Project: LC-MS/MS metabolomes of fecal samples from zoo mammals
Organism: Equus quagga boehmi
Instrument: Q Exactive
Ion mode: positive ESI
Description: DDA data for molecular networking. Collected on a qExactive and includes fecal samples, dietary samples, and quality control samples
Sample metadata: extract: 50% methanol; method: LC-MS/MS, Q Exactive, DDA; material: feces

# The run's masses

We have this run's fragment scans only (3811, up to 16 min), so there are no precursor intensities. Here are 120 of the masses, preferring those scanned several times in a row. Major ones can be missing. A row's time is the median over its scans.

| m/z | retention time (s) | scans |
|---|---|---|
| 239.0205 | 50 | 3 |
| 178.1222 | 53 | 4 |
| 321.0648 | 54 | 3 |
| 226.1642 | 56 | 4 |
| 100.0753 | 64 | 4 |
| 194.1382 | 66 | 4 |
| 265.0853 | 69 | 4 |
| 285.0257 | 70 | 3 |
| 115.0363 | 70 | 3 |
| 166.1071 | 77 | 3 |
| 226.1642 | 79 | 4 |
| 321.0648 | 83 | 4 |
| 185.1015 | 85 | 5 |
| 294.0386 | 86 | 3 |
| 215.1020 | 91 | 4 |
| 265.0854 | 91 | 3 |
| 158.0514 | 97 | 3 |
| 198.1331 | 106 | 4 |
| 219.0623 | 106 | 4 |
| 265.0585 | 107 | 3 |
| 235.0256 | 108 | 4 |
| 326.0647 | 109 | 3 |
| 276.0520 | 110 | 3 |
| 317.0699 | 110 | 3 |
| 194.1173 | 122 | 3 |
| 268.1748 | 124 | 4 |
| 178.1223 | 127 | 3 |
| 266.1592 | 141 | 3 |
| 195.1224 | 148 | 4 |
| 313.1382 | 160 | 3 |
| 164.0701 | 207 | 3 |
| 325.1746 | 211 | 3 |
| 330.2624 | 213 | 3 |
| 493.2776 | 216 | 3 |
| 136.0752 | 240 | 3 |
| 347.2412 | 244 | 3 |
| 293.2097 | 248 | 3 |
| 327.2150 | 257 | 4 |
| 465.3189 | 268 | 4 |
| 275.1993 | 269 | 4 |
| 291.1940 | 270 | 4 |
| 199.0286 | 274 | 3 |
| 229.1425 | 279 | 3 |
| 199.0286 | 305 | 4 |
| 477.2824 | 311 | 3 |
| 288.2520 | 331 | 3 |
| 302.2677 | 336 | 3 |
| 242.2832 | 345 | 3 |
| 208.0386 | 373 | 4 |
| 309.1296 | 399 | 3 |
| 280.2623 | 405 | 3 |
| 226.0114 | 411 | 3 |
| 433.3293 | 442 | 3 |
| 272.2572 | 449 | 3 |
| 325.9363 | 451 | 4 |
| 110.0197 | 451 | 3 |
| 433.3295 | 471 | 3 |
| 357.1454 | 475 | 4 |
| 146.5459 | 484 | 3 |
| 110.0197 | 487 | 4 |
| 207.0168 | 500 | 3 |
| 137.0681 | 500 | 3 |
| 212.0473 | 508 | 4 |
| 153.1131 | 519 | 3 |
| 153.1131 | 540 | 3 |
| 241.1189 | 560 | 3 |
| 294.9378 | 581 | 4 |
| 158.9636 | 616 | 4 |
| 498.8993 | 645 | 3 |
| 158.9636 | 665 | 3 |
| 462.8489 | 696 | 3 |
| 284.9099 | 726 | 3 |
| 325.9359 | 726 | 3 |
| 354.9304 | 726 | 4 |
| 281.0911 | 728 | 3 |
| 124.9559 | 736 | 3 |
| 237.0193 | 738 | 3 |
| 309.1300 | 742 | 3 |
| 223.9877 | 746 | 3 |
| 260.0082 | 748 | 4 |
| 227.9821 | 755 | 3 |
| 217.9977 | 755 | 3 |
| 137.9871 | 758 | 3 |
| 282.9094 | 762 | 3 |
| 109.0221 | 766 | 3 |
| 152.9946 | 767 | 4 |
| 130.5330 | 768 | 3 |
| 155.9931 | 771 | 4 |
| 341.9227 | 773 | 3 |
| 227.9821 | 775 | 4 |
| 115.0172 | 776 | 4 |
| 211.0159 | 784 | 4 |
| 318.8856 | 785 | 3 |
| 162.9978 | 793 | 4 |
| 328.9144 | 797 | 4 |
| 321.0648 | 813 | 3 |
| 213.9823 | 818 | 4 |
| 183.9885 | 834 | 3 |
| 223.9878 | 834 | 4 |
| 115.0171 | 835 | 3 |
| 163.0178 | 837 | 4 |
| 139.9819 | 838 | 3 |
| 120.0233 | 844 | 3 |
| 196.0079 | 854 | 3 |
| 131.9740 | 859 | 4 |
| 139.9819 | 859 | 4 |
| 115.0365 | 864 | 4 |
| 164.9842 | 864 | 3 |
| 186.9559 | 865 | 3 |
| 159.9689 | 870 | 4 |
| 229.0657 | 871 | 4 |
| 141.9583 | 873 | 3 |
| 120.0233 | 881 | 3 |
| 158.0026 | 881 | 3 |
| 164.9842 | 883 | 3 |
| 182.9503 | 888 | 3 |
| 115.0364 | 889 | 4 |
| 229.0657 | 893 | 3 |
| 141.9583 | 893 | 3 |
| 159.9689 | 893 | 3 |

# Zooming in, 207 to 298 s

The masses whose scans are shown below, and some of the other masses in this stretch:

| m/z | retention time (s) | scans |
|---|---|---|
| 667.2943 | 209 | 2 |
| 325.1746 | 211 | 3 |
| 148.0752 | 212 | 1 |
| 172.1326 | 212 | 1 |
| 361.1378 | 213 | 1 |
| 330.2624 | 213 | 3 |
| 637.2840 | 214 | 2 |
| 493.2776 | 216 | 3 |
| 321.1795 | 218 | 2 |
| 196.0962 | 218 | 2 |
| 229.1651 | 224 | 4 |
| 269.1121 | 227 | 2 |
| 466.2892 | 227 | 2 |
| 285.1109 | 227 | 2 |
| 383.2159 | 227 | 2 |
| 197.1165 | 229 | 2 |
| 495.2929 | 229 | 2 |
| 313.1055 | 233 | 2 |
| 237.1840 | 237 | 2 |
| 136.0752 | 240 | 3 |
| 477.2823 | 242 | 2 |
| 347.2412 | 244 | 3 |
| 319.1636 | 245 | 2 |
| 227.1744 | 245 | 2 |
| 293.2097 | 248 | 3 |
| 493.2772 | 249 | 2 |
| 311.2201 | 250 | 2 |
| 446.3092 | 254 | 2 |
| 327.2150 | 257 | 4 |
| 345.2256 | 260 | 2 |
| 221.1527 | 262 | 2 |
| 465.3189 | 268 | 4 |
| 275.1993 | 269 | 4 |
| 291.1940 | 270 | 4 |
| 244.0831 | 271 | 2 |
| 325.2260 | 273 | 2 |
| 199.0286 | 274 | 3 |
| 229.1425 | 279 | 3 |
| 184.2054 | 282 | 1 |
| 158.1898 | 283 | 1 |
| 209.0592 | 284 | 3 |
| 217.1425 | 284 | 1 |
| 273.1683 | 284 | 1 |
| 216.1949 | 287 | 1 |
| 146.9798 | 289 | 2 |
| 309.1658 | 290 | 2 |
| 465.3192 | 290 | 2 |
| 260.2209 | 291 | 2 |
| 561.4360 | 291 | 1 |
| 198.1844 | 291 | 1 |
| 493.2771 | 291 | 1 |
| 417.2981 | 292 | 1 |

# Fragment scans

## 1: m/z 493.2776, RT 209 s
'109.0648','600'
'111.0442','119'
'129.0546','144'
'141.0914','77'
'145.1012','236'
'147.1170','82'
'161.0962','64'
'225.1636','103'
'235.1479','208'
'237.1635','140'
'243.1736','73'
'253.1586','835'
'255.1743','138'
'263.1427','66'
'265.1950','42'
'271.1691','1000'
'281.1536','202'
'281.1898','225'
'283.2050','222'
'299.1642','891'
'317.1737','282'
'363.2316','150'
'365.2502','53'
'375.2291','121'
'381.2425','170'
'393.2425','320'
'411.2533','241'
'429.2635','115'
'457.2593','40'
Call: Neutral losses: CH2O2 + H2O to 429.2635. Ion C27H41O8+, likely [M+H]+ of C27H40O8; structure open.

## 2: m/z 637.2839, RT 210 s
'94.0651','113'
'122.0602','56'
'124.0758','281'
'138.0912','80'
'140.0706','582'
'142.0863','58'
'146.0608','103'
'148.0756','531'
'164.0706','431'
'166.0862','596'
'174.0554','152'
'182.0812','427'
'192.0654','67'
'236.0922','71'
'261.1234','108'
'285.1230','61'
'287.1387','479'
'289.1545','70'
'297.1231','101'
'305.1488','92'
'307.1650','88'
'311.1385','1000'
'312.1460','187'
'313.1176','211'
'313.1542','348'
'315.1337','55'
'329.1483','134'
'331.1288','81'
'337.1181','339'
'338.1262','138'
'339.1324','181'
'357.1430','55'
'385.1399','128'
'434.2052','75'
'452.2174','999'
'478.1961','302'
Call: Ion formula probably C33H41N4O9+.

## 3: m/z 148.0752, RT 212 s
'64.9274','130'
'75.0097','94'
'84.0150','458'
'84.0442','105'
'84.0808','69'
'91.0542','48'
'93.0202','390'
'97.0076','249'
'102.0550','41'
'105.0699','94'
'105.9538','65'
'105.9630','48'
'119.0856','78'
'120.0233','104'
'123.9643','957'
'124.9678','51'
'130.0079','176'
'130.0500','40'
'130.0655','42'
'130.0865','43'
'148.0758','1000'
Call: The ion is C9H10NO+. Possibly formed in the source.

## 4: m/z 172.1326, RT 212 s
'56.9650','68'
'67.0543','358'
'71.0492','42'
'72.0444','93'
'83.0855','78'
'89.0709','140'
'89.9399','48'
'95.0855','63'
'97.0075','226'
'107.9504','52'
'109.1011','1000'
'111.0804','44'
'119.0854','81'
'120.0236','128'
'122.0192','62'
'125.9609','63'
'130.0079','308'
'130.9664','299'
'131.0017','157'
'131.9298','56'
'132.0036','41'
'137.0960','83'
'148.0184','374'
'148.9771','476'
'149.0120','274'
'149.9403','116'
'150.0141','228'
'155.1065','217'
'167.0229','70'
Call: Neutral losses: NH3 to 155.1065. Ion C9H18NO2+, likely [M+NH4]+ of C9H14O2; structure open. Much of the strong signal is not assigned to this ion.

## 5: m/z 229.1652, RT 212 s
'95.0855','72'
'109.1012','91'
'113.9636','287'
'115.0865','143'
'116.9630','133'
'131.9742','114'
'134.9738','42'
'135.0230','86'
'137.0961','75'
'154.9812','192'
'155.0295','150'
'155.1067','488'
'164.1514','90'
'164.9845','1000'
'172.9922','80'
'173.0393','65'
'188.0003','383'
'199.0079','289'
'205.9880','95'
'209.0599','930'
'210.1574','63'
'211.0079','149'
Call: Ion formula probably C10H21N4O2+. This spectrum alone may not be enough to confirm it. Much of the strong signal is not assigned to this ion.

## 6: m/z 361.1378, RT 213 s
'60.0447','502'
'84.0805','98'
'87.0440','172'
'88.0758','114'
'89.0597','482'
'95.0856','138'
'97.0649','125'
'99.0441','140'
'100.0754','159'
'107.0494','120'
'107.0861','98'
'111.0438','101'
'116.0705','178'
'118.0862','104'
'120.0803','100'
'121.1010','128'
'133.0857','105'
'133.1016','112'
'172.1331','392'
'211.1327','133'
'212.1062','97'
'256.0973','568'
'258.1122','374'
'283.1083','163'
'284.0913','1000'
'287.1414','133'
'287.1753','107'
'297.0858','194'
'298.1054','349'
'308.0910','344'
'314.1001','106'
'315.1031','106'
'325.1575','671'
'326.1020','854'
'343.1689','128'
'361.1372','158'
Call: Neutral losses: H2O + NH3 to 326.1020. Ion formula probably C18H21N2O6+. This scan alone may not settle the call.

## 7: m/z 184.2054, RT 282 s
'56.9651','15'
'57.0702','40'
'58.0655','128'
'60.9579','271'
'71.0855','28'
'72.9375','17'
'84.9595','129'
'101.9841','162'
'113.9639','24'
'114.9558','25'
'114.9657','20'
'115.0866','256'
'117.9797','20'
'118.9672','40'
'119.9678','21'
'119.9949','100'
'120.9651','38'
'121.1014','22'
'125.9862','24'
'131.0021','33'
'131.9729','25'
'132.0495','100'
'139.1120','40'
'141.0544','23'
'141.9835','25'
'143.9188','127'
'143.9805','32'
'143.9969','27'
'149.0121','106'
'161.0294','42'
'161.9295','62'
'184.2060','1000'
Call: Fragments with one fitting formula: 71.0855 C5H11+, 58.0655 C3H8N+, 57.0702 C4H9+. Formula: undetermined. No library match.

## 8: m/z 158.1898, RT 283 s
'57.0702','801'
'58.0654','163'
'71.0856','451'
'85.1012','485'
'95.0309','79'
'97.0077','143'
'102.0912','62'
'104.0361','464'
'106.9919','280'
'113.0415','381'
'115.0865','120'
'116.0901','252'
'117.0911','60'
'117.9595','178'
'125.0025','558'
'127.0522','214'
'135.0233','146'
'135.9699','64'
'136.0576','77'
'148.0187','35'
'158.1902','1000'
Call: The ion is C10H24N+.

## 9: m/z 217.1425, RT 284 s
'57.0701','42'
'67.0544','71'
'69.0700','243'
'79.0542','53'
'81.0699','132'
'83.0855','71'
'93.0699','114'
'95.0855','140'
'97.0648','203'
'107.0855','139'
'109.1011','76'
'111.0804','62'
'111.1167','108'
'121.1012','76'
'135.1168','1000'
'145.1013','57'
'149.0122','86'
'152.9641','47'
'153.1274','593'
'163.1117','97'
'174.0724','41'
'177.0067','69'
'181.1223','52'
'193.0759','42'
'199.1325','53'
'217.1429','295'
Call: Neutral losses: CH2O2 + H2O to 153.1274. [M+H]+ of C11H20O4, probably Undecanedioic acid, O=C(O)CCCCCCCCCC(=O)O.
Candidates for C11H20O4 [M+H]+, with the chance of each: Undecanedioic acid, O=C(O)CCCCCCCCCC(=O)O 0.85 | none of these 0.15

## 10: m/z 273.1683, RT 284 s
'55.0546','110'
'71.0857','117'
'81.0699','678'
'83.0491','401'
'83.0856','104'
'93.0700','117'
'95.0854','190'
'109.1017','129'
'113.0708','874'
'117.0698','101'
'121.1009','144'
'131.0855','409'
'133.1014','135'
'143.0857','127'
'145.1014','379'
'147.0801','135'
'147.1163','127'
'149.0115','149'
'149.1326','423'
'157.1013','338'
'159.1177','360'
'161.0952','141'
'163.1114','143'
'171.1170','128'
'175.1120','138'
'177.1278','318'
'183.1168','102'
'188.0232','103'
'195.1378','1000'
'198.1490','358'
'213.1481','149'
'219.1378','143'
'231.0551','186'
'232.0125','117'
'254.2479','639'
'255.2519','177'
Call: Neutral losses: 3 H2O to 219.1378, C2H4O2 to 213.1481. Ion C14H25O5+, likely [M+H]+ of C14H24O5; structure open.

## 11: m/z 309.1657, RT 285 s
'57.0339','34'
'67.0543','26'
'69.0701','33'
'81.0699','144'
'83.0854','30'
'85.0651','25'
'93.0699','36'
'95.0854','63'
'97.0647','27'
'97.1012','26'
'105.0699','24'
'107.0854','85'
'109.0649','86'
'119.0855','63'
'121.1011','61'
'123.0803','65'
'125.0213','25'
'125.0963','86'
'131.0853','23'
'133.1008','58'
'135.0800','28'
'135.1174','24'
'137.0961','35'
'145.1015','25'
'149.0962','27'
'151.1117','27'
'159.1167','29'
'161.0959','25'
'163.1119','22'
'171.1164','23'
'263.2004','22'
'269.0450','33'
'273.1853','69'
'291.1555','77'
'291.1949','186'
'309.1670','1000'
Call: Neutral losses: H2O to 291.1555. Ion formula probably C15H26NaO5+. This spectrum alone may not be enough to confirm it.

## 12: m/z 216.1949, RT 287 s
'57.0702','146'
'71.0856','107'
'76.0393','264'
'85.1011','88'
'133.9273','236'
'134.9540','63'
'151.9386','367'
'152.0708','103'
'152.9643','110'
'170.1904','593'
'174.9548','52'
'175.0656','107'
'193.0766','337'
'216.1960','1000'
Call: Neutral losses: CH2O2 to 170.1904. Ion C12H26NO2+, likely [M+H]+ of C12H25NO2; structure open.

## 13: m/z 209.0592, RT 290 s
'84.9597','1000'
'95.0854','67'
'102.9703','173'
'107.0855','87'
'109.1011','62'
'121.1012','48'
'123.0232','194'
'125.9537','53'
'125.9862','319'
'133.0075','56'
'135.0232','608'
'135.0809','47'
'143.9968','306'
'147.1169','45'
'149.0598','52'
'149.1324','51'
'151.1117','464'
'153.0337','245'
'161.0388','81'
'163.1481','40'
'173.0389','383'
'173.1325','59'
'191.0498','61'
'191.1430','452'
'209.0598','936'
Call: Probably not a sample metabolite as such: calcium adduct ion, CaC8H13N2O2+. This scan alone may not settle the call.

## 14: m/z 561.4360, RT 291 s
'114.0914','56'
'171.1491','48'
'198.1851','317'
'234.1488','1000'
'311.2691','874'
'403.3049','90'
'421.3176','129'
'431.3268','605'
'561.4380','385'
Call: Fragments with one fitting formula: 114.0914 C6H12NO+. Ranked ion formulas (unconfirmed): C32H57N4O4+, score 0.23. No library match.

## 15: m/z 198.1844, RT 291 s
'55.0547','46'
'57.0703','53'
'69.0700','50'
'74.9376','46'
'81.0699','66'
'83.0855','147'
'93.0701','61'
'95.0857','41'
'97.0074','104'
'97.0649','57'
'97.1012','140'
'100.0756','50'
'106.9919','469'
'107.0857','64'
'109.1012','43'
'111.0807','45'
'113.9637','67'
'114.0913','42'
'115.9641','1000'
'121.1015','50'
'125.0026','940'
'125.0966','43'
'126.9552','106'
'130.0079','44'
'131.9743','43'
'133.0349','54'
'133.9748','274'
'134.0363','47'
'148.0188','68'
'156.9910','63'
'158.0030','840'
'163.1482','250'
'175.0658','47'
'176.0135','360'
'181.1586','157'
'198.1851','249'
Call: Neutral losses: NH3 to 181.1586, H2O + NH3 to 163.1482. Ion formula probably C12H24NO+. Much of the strong signal is not assigned to this ion.

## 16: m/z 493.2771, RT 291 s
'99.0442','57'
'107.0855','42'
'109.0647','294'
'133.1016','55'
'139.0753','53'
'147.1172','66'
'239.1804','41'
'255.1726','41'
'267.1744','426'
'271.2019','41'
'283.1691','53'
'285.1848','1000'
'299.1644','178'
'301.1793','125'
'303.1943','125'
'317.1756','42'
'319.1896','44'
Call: Ion formula probably C27H41O8+. This scan alone may not settle the call.

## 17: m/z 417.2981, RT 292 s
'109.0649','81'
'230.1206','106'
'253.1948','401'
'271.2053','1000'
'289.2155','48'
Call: [M+H]+ of C26H40O4; a weak lead is CC1CCC2(OC1)OC1CC3C4CC=C5CC(O)CCC5(C)C4CCC3(C)C1C2O or something close to it.

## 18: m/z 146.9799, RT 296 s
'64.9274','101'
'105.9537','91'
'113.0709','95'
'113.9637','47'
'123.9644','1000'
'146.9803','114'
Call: Reads as inorganic or metal-containing ion.

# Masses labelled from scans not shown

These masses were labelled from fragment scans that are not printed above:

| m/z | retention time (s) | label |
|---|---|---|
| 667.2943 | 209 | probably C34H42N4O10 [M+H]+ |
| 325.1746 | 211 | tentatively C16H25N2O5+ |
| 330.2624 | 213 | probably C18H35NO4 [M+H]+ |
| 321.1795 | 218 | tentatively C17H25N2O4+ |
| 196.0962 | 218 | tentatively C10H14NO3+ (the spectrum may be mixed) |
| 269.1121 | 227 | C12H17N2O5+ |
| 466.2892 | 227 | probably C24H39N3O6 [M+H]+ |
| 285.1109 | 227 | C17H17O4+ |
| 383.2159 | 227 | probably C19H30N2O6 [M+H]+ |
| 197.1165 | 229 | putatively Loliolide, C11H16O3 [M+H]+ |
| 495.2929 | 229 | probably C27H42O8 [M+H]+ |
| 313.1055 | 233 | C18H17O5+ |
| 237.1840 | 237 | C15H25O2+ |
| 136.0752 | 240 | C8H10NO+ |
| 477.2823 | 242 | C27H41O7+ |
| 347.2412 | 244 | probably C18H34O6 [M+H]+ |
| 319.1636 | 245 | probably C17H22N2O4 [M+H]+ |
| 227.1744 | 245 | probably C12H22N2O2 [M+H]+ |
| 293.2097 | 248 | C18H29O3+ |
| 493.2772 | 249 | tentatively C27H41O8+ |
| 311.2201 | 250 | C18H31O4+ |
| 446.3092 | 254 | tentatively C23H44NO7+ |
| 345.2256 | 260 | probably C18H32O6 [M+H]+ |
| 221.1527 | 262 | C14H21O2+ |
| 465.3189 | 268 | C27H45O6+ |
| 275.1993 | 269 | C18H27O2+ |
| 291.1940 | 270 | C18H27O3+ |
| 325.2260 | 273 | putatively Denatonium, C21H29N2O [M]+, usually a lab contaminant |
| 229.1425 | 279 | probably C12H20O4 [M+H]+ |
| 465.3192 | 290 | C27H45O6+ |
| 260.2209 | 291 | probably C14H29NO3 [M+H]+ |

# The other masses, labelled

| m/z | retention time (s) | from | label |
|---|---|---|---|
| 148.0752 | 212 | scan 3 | probably C9H10NO+ |
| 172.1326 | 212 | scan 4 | probably C9H14O2 [M+NH4]+ (the spectrum may be mixed) |
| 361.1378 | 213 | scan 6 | tentatively C18H21N2O6+ |
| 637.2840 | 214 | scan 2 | tentatively C33H41N4O9+ |
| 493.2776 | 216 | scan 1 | probably C27H40O8 [M+H]+ |
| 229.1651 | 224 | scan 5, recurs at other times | tentatively C10H21N4O2+ (the spectrum may be mixed) (perhaps background, or a peak's tail) |
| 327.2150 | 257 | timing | probably [M+H-H2O]+ of the molecule that gives 345.2256 (C18H32O6) |
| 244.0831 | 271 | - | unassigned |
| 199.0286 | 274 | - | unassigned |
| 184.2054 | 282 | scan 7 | unassigned |
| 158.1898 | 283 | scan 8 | probably C10H24N+ |
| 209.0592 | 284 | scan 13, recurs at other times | probably a calcium adduct ion (perhaps background, or a peak's tail) |
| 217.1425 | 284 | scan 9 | likely Undecanedioic acid, C11H20O4 [M+H]+ |
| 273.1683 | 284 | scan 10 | probably C14H24O5 [M+H]+ |
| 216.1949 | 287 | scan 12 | probably C12H25NO2 [M+H]+ |
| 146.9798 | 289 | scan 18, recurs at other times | probably an inorganic or metal-containing ion (perhaps background, or a peak's tail) |
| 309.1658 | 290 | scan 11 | tentatively C15H26NaO5+ |
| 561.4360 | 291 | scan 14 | unassigned |
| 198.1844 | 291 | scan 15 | tentatively C12H24NO+ (the spectrum may be mixed) |
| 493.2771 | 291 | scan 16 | tentatively C27H41O8+ |
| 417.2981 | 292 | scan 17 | tentatively CC1CCC2(OC1)OC1CC3C4CC=C5CC(O)CCC5(C)C4CCC3(C)C1C2O or an isomer, C26H40O4 [M+H]+ |

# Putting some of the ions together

- At 260 s, 2 masses probably come from one molecule, C18H32O6: 345.2256 [M+H]+ and 327.2150 [M+H-H2O]+.